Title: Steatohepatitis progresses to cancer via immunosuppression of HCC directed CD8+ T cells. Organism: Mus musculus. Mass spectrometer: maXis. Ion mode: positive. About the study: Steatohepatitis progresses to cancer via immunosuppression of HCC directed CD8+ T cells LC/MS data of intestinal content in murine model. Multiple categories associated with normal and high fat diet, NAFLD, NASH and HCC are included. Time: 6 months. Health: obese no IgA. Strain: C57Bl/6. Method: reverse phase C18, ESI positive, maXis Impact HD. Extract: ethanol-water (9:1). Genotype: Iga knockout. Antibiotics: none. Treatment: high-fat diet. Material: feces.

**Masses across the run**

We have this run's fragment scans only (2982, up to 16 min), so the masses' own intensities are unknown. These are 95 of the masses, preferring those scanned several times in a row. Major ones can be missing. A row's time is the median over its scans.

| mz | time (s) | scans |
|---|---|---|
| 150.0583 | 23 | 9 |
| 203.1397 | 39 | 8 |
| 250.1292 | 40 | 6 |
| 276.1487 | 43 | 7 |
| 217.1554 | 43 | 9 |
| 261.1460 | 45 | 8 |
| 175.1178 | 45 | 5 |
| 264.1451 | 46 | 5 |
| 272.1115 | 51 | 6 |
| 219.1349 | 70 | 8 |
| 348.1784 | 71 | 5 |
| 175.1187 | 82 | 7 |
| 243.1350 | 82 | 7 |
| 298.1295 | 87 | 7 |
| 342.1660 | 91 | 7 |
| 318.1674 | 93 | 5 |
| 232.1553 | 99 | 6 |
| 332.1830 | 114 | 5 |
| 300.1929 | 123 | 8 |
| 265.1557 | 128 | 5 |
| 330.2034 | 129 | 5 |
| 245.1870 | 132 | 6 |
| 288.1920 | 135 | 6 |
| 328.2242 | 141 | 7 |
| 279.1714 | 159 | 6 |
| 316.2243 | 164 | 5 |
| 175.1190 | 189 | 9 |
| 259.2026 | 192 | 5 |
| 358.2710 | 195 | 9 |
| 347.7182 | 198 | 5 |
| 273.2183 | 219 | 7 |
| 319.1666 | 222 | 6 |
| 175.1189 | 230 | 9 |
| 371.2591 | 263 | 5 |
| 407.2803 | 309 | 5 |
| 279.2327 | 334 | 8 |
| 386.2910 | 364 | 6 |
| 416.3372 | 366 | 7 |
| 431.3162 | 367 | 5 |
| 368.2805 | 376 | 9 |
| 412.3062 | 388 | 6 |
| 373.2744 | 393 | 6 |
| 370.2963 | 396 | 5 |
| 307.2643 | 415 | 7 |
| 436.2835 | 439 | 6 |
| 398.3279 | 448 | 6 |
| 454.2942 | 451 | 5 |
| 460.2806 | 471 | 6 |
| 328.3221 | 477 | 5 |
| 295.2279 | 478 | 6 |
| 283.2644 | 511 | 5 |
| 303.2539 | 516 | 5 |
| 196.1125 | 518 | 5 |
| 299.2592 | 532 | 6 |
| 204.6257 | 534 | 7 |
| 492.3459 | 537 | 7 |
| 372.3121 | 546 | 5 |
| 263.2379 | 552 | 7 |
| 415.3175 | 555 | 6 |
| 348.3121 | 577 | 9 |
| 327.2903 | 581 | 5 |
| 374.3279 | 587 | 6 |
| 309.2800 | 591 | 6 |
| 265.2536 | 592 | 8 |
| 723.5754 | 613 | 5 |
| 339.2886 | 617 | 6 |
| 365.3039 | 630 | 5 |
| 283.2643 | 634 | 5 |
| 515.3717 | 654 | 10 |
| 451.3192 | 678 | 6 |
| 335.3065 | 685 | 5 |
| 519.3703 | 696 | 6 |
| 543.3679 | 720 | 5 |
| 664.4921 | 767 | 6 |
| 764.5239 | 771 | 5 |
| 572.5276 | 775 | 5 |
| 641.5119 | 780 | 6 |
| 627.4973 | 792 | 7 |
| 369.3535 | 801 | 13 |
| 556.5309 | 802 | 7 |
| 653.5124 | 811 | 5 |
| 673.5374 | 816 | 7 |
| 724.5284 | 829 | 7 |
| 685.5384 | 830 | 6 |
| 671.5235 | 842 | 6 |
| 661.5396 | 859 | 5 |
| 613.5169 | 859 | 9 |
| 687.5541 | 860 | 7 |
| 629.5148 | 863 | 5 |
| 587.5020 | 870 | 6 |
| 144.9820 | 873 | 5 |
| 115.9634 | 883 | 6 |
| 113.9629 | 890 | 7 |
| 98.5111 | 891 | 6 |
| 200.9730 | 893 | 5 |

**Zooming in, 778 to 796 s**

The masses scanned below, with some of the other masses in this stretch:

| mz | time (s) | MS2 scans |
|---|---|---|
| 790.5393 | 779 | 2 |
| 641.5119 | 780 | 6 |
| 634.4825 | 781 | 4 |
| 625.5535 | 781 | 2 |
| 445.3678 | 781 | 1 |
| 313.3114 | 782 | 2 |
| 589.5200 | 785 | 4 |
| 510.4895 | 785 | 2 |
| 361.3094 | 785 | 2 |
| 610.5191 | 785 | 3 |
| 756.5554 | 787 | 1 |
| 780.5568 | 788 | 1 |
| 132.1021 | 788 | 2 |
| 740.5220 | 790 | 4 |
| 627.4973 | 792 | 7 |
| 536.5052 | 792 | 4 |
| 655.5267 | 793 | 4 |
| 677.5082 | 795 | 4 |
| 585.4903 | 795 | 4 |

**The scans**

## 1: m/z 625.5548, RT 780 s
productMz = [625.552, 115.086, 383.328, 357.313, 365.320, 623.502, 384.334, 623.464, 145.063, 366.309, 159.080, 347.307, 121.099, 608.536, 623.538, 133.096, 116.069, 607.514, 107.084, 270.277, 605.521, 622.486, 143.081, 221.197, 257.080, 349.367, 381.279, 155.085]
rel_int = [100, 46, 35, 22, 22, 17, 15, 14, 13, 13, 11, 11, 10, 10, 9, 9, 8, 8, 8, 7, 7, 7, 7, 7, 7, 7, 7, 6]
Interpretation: [M+H]+ of C37H72N2O5; a weak lead is NAOrn 15:0/17:0, CCCCCCCCCCCCCCC(=O)OC(CCCCCCCC)CCCCCCCC(=O)NC(CCCN)C(=O)O or something close to it.

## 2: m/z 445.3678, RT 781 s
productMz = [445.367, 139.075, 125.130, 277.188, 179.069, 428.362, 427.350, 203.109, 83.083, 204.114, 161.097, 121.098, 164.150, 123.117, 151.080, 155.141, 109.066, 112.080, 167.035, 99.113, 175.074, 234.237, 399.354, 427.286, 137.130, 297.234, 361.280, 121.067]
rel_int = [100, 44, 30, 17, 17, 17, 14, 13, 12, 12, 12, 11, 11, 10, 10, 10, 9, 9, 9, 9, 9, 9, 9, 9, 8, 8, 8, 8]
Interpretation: Tentative composition C29H49O3+.

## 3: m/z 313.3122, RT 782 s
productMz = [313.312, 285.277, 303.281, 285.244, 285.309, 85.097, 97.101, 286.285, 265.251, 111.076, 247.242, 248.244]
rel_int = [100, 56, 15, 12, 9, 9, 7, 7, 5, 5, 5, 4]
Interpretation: [M+H]+ of C20H40O2; a weak lead is ethyl stearate, CCCCCCCCCCCCCCCCCC(=O)OCC or something close to it. Likely class: Fatty Acyls.
Peak formulas, by exact mass: 313.312 precursor | 285.277 C18H37O2+ loss of C2H4 | 265.251 C18H33O+ | 247.242 C18H31+ | 97.101 C7H13+

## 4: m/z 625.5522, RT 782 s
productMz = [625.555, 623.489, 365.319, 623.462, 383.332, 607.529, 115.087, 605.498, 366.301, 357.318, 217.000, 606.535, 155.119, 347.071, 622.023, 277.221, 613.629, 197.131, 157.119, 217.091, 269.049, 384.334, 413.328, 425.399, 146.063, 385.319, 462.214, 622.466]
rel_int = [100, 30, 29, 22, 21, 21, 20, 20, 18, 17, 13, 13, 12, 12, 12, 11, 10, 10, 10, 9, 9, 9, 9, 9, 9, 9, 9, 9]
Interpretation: C37H73N2O5+; most likely C37H72N2O5 as [M+H]+. No structure assigned.

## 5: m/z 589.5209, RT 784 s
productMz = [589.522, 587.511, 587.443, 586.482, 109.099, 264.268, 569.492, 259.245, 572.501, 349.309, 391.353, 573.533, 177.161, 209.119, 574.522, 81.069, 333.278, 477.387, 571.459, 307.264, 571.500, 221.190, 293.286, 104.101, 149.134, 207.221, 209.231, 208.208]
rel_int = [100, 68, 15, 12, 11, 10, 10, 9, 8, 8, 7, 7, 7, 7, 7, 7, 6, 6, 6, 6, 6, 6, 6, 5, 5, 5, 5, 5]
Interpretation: Tentative composition C38H69O4+. A better scan would help confirm this. Much of the strong signal is not assigned to this ion.

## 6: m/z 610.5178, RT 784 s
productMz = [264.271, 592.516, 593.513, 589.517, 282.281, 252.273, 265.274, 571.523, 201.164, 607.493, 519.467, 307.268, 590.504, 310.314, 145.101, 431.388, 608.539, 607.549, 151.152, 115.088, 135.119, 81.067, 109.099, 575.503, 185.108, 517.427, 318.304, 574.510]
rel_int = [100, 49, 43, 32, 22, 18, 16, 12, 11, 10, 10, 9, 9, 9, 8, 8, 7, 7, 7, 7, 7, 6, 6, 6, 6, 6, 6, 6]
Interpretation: Tentative composition C40H68NO3+.

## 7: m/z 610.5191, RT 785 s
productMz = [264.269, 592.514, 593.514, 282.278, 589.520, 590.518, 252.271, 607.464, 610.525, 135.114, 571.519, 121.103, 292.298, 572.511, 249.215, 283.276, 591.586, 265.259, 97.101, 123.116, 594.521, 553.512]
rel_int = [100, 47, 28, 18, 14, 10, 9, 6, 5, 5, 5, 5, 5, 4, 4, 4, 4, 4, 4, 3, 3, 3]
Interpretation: Likely the lipid Cer 40:7;O2 (C40H67NO3, [M+H]+).
Peak formulas, by exact mass: 610.525 precursor | 593.514 C40H67NO2+• | 292.298 C20H38N+ | 282.278 C18H36NO+ | 264.269 C18H34N+

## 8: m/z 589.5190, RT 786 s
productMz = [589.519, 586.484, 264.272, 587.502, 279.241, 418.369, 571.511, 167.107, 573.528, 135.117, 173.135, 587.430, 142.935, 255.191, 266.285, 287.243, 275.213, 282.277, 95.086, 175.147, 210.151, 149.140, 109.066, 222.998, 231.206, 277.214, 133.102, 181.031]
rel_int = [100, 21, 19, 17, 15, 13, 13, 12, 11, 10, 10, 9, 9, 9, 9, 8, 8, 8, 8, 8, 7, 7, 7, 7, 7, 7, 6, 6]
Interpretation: Tentative composition C38H69O4+. A better scan would help confirm this.

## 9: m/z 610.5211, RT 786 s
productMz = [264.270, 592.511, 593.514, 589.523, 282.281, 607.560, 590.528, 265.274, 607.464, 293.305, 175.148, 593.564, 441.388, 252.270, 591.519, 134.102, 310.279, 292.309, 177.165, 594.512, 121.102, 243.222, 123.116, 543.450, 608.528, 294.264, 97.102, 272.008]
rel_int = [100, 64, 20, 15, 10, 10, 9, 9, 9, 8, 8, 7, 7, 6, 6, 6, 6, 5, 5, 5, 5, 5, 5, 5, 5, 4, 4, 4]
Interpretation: Tentative composition C40H68NO3+.

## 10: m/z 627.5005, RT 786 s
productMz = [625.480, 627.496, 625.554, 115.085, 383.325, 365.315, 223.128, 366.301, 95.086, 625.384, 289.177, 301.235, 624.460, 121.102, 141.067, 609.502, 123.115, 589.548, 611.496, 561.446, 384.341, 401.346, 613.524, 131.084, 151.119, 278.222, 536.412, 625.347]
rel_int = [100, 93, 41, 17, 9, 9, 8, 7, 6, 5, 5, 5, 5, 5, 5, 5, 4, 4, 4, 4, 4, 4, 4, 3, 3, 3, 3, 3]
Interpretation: Tentative composition C40H67O5+. A better scan would help confirm this.

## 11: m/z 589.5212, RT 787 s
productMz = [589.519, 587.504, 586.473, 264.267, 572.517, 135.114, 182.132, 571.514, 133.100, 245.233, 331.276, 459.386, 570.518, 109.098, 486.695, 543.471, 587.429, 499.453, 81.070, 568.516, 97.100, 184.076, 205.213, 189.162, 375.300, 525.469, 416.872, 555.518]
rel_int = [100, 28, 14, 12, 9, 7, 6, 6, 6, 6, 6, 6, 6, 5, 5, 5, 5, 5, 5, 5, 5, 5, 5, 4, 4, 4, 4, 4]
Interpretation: Tentative composition C38H69O4+.

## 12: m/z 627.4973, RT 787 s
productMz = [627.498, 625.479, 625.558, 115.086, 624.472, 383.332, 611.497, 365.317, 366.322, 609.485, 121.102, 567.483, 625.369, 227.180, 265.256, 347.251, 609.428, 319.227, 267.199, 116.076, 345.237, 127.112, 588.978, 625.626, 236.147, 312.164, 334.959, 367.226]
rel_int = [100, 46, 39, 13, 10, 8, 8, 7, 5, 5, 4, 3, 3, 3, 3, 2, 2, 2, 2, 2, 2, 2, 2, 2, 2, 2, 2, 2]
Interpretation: Tentative composition C40H67O5+. A better scan would help confirm this.

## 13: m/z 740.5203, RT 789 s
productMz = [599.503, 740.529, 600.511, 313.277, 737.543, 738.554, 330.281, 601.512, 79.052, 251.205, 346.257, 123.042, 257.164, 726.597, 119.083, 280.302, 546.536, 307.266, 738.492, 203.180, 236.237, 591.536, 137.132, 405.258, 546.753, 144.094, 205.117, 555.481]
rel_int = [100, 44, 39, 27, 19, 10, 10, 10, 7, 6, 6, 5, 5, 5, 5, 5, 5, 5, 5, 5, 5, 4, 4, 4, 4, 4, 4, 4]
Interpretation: Fragments are those of a phosphatidylethanolamine. Mass fits PE 36:4, C41H74NO8P, as [M+H]+. Only the total of carbons and double bonds is known.
Peak formulas, by exact mass: 740.529 precursor | 600.511 C35H71NO4P+ | 599.503 C39H67O4+ | 591.536 C38H71O4+ | 405.258 C31H33+ | 346.257 C18H36NO5+ | 313.277 C22H35N+• | 236.237 C16H30N+ | 203.180 C15H23+ | 137.132 C10H17+

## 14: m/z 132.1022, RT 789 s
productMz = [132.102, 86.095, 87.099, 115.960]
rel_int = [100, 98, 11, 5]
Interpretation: Ion formula C6H14NO2+; adduct and structure open. A better scan would help confirm this.

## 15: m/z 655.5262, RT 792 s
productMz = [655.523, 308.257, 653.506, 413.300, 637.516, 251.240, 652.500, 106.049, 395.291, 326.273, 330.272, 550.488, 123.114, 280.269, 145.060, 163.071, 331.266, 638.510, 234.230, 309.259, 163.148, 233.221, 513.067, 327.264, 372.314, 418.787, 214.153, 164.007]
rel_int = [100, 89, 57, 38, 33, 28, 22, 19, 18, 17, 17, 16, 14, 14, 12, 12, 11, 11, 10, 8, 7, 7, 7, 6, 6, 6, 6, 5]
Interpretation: Ion formula C37H71N2O7+; adduct and structure open. A better scan would help confirm this.

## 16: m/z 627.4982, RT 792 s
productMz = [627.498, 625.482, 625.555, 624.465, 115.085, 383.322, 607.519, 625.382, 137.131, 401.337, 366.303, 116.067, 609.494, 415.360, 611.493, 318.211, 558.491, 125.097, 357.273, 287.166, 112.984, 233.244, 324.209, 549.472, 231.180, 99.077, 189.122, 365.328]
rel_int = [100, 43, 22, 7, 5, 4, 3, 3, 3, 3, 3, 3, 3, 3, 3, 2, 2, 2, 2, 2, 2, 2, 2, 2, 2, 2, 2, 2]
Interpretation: Tentative composition C40H67O5+. A better scan would help confirm this.

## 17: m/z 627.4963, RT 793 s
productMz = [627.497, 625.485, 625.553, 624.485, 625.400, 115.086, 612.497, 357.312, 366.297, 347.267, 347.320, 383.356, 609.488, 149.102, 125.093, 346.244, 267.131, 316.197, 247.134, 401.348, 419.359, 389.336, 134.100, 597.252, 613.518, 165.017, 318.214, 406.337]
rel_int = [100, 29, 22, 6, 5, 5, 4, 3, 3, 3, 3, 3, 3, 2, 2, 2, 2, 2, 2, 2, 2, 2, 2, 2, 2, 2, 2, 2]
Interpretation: Tentative composition C40H67O5+. A better scan would help confirm this.

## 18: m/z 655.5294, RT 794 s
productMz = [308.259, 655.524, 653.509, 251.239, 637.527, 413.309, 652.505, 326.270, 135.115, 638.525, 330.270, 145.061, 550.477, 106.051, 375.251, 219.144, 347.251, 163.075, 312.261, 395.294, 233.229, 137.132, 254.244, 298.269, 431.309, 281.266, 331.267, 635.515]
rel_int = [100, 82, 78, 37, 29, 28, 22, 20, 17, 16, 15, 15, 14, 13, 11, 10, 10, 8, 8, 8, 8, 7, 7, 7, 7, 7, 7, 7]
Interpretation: Ion formula C37H71N2O7+; adduct and structure open. A better scan would help confirm this.

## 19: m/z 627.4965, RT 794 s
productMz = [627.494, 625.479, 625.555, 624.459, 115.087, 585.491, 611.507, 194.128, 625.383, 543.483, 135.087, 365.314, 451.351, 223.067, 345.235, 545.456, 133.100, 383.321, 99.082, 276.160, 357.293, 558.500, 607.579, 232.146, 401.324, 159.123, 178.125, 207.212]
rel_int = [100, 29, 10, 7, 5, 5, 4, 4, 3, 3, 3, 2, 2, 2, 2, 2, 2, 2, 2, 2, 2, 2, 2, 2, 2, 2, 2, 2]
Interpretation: Tentative composition C40H67O5+. A better scan would help confirm this.

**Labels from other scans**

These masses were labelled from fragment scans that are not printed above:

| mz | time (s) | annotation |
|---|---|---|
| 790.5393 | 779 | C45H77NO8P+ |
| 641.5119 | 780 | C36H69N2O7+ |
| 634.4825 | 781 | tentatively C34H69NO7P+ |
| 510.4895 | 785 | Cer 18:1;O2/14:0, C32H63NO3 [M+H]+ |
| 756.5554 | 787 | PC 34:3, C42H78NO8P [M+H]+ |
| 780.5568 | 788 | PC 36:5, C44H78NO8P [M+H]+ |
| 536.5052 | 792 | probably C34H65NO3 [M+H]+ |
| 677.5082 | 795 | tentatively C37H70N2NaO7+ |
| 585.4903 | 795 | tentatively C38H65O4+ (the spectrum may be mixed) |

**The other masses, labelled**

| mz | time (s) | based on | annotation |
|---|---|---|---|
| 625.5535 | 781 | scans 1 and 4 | tentatively NAOrn 15:0/17:0 or an isomer, C37H72N2O5 [M+H]+ |
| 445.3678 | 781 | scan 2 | tentatively C29H49O3+ |
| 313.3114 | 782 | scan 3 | tentatively ethyl stearate or an isomer, C20H40O2 [M+H]+ |
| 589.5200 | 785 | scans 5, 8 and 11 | tentatively C38H69O4+ (the spectrum may be mixed) |
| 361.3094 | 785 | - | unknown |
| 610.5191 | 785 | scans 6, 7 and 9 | likely Cer 40:7;O2, C40H67NO3 [M+H]+ |
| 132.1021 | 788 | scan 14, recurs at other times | probably C6H14NO2+ (perhaps background, or a peak's tail) |
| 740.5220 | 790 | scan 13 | PE 36:4, C41H74NO8P [M+H]+ |
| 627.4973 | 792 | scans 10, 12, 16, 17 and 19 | tentatively C40H67O5+ |
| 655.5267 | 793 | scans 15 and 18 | probably C37H71N2O7+ |